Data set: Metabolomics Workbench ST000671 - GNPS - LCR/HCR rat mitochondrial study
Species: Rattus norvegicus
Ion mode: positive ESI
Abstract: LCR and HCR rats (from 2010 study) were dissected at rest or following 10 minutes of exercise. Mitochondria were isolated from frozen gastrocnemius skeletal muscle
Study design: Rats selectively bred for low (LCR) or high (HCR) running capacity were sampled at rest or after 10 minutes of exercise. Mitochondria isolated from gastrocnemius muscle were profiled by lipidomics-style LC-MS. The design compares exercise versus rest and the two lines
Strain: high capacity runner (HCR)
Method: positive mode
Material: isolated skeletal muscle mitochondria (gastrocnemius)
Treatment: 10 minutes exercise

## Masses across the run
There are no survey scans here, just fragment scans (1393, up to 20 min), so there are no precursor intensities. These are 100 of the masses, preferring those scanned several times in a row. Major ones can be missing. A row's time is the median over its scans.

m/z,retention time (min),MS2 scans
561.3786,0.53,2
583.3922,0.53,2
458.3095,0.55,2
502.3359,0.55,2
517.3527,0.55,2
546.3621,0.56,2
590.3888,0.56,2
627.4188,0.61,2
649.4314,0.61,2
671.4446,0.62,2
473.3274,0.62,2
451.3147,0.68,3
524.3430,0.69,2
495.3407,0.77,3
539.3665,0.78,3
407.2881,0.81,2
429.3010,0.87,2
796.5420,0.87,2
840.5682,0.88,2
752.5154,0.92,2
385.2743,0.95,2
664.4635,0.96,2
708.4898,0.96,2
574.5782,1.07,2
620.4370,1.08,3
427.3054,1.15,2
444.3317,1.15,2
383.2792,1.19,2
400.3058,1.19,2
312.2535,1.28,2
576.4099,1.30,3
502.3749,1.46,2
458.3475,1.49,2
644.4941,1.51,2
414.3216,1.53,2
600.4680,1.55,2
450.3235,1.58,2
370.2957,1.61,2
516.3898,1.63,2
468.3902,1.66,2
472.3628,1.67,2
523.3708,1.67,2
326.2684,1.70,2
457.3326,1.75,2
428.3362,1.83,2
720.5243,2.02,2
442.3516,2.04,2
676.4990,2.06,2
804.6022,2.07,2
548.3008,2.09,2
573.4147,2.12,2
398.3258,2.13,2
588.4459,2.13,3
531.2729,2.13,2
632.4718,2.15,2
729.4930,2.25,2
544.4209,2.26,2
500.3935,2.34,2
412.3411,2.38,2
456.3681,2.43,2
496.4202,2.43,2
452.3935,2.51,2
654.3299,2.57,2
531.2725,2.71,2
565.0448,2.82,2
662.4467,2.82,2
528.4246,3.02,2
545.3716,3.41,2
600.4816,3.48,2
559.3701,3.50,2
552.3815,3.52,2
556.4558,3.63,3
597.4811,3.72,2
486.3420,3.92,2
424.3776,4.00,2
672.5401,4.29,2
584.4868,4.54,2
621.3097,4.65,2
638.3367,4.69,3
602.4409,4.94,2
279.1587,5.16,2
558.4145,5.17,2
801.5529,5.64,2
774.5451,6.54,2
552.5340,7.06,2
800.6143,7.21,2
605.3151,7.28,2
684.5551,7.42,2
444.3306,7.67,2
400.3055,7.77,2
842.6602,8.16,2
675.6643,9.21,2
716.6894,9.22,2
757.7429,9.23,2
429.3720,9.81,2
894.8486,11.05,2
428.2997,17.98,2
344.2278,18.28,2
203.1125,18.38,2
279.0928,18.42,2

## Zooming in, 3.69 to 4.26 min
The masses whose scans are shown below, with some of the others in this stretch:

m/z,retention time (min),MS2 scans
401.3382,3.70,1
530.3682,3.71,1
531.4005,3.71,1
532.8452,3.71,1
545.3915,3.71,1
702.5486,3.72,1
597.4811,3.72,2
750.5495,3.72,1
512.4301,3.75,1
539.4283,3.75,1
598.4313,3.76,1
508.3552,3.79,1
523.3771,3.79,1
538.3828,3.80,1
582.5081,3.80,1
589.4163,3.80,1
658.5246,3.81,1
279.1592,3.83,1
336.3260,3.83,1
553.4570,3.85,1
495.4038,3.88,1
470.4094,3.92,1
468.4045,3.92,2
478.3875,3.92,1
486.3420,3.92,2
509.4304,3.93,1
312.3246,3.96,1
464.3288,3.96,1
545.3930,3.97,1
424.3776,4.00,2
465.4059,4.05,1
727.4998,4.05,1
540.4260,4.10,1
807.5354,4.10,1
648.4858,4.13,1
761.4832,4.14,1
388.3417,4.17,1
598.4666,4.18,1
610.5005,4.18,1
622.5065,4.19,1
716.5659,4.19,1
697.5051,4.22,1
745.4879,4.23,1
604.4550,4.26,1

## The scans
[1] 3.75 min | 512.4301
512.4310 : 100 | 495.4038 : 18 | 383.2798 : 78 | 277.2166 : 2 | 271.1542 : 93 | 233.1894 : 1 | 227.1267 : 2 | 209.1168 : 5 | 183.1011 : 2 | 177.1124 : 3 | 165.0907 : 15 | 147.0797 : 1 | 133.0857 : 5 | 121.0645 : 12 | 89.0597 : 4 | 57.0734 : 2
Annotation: Likely formula C30H54O5 ([M+NH4]+, ion C30H58NO5+). (p = 0.99). Likely class: Benzene and substituted derivatives.
Peak formulas, by exact mass:
m/z 121.0645 C8H9O+
m/z 165.0907 C10H13O2+
m/z 209.1168 C12H17O3+
m/z 271.1542 C14H23O5+
m/z 383.2798 C22H39O5+
m/z 495.4038 C30H55O5+ (loss of NH3)
m/z 512.4310 C30H58NO5+ (precursor)
Ranked candidates for C30H54O5 [M+NH4]+:
0.13 CCCCCCCCOCCOCCOCCOCCOc1ccc(C(C)(C)CC(C)(C)C)cc1 (in silico)
0.87 none of these

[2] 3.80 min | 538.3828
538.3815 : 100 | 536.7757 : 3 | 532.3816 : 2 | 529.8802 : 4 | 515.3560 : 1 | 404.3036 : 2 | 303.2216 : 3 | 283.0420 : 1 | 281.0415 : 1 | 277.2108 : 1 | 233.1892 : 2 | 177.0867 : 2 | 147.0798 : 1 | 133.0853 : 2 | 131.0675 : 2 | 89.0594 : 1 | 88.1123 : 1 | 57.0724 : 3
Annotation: Fragments with one fitting formula: 89.0594 C4H9O2+, 88.1123 C5H14N+. Often a marker: 89.0594 (polyethylene glycol unit); isomers are possible. No confident formula. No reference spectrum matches.

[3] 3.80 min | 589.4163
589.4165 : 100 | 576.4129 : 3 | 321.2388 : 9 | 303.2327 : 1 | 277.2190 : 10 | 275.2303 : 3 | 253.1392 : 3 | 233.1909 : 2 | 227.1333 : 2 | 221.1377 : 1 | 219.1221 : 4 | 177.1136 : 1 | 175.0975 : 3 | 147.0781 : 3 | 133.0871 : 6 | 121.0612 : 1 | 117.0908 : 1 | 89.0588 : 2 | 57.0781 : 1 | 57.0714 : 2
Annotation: Fragments with one fitting formula: 133.0871 C6H13O3+, 89.0588 C4H9O2+. Often a marker: 133.0871 (polyethylene glycol unit), 89.0588 (polyethylene glycol unit); isomers are possible. No confident formula. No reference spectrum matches.

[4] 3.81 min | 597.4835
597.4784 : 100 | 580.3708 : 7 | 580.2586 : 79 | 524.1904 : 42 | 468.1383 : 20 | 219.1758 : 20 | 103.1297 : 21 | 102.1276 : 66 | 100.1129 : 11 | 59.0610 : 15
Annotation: The ion is C34H65N2O6+. Another ion of the same compound would help confirm this.

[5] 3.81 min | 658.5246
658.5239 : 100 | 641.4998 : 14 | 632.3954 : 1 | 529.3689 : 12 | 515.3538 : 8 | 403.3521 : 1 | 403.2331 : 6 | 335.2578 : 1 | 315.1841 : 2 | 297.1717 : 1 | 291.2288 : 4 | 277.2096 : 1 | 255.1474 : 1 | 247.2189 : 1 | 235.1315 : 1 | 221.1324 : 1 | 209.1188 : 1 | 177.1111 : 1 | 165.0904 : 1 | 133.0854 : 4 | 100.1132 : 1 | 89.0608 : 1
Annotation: Precursor loses NH3 to 641.4998. Fragments with one fitting formula: 100.1132 C6H14N+. No confident formula. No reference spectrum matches.

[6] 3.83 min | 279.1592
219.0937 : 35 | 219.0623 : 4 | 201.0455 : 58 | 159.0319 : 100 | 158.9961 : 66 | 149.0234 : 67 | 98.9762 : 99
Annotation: Likely calcium adduct ion: CaC10H27N2O4+. (p = 0.73)

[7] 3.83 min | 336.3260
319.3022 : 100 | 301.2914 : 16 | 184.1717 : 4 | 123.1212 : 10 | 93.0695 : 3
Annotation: Ion formula probably C22H42NO+. (p = 0.84).
Peak formulas, by exact mass:
m/z 301.2914 C22H37+ (loss of H2O + NH3)
m/z 319.3022 C22H39O+ (loss of NH3)

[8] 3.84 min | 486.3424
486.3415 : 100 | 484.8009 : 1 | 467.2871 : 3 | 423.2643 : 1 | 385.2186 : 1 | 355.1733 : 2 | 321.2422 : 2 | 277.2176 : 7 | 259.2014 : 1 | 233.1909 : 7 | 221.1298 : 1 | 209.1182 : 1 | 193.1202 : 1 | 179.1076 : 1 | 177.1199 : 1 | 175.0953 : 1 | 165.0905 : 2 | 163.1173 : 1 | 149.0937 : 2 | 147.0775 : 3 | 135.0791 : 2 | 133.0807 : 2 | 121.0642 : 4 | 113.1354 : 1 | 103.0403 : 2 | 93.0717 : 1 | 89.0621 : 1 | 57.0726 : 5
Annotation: Ion formula probably C26H48NO7+. A better scan would help confirm this.

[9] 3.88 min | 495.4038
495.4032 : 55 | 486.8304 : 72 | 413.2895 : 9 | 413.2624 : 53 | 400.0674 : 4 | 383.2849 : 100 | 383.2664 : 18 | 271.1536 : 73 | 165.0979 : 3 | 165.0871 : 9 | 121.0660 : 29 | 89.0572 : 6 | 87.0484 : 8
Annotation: Ion formula probably C30H55O5+. Another ion of the same compound would help confirm this.

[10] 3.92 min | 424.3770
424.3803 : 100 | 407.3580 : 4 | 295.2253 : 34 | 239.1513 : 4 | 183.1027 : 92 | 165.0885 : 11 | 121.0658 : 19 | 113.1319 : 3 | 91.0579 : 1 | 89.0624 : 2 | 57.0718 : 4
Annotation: Ion formula probably C26H50NO3+. (p = 0.66).
Peak formulas, by exact mass:
m/z 121.0658 C8H9O+
m/z 183.1027 C10H15O3+
m/z 295.2253 C18H31O3+
m/z 424.3803 C26H50NO3+ (precursor)

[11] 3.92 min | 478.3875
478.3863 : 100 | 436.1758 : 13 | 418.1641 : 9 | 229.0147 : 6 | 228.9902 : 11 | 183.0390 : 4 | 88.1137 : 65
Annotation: Ion formula probably C29H52NO4+. A better scan would help confirm this.

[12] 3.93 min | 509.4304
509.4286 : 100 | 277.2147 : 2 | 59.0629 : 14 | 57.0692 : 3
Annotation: Ion formula probably C30H57N2O4+. Another ion of the same compound would help confirm this.

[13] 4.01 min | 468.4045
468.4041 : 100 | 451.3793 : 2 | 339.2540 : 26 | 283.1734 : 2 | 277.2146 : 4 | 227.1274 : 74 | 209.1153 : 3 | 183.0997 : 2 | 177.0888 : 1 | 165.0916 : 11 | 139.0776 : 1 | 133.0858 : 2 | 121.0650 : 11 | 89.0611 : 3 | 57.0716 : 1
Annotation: Ion formula probably C28H54NO4+. (p = 0.81).
Peak formulas, by exact mass:
m/z 121.0650 C8H9O+
m/z 165.0916 C10H13O2+
m/z 227.1274 C12H19O4+
m/z 339.2540 C20H35O4+
m/z 468.4041 C28H54NO4+ (precursor)

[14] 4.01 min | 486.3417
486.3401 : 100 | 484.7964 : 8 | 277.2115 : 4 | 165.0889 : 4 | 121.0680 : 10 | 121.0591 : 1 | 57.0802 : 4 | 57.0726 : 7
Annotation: Ion formula probably C26H48NO7+. A better scan would help confirm this.

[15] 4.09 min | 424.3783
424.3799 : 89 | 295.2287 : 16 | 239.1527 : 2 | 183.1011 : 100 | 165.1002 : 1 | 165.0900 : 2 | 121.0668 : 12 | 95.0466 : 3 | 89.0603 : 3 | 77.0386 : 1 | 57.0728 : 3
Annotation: Ion formula probably C26H50NO3+. (p = 0.66).
Peak formulas, by exact mass:
m/z 183.1011 C10H15O3+
m/z 295.2287 C18H31O3+
m/z 424.3799 C26H50NO3+ (precursor)

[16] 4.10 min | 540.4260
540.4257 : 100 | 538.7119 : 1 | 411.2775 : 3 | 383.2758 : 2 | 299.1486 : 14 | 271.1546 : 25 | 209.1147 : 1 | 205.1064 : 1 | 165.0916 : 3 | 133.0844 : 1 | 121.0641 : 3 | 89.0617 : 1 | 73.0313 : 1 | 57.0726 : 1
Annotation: Tentative formulas, best first: C31H58NO6+ 0.71. Under C31H58NO6+: fragments: 411.2775 C23H39O6+, 299.1486 C15H23O6+, 271.1546 C14H23O5+, 165.0916 C10H13O2+, 121.0641 C8H9O+. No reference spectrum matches.

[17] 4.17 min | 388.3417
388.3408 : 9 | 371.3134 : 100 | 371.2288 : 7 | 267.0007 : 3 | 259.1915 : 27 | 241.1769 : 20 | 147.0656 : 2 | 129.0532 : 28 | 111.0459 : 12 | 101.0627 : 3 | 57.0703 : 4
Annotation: Ion formula probably C22H46NO4+. The call may need more than this one scan.

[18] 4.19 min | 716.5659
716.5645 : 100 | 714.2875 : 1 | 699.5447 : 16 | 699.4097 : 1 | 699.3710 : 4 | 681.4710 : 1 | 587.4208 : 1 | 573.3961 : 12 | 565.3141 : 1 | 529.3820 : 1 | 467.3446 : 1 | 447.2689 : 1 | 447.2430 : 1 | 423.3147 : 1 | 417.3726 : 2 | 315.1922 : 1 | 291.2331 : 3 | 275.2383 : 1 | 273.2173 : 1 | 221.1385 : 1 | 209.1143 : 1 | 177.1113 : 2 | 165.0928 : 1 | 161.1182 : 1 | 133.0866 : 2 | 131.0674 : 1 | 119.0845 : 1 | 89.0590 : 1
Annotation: Precursor loses NH3 to 699.5447. Fragments with one fitting formula: 133.0866 C6H13O3+, 89.0590 C4H9O2+. No confident formula. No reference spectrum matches.

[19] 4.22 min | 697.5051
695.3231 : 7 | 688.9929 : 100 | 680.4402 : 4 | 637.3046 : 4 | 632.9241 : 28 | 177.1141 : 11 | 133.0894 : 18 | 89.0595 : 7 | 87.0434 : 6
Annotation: Fragments with one fitting formula: 89.0595 C4H9O2+, 87.0434 C4H7O2+. No confident formula. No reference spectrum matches.

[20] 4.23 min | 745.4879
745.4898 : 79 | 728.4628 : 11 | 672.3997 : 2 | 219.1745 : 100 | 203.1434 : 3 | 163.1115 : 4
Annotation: [M+NH4]+ of C44H61N3O6; best candidate, uncertain: CC(C)(C)c1cc(Cn2c(=O)n(Cc3cc(C(C)(C)C)c(O)c(C(C)(C)C)c3)c(=O)n(Cc3cc(C(C)(C)C)c(O)c(C(C)(C)C)c3)c2=O)ccc1O. (p = 0.67).
Peak formulas, by exact mass:
m/z 163.1115 C11H15O+
m/z 219.1745 C15H23O+
m/z 728.4628 C44H62N3O6+ (loss of NH3)
m/z 745.4898 C44H65N4O6+ (precursor)
Ranked candidates for C44H61N3O6 [M+NH4]+:
0.67 CC(C)(C)c1cc(Cn2c(=O)n(Cc3cc(C(C)(C)C)c(O)c(C(C)(C)C)c3)c(=O)n(Cc3cc(C(C)(C)C)c(O)c(C(C)(C)C)c3)c2=O)ccc1O
0.33 none of these

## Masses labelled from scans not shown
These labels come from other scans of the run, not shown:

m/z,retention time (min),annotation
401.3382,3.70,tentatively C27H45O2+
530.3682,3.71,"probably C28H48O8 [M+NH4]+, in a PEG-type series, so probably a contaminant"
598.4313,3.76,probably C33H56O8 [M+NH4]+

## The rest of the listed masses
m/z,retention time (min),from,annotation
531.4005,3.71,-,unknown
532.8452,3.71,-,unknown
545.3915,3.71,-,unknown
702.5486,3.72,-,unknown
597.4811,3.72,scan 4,probably C34H65N2O6+
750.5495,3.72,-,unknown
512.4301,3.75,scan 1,"probably C30H54O5 [M+NH4]+, in a PEG-type series, so probably a contaminant"
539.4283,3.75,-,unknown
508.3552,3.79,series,"probably a PEG-type polymer or detergent, in a series with steps of C2H4O"
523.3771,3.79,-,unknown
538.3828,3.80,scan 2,unknown
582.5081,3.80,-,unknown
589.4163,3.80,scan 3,unknown
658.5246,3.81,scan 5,unknown
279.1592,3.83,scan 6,probably a calcium adduct ion
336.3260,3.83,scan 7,tentatively C22H42NO+
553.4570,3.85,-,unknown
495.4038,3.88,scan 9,tentatively C30H55O5+
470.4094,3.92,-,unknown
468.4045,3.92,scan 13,"tentatively C28H54NO4+, in a PEG-type series, so probably a contaminant"
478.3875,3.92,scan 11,tentatively C29H52NO4+
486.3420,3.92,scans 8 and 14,"tentatively C26H48NO7+, in a PEG-type series, so probably a contaminant"
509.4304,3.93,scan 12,tentatively C30H57N2O4+
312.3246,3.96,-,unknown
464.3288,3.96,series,"probably a PEG-type polymer or detergent, in a series with steps of C2H4O"
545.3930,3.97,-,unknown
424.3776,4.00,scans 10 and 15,"tentatively C26H50NO3+, in a PEG-type series, so probably a contaminant"
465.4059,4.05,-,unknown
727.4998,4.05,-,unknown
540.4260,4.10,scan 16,unknown
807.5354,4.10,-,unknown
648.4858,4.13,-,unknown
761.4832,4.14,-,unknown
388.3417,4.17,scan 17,tentatively C22H46NO4+
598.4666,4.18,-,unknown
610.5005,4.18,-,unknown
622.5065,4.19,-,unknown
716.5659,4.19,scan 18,unknown
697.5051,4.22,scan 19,unknown
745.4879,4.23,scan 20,"tentatively CC(C)(C)c1cc(Cn2c(=O)n(Cc3cc(C(C)(C)C)c(O)c(C(C)(C)C)c3)c(=O)n(Cc3cc(C(C)(C)C)c(O)c(C(C)(C)C)c3)c2=O)ccc1O, C44H61N3O6 [M+NH4]+, usually a lab contaminant"
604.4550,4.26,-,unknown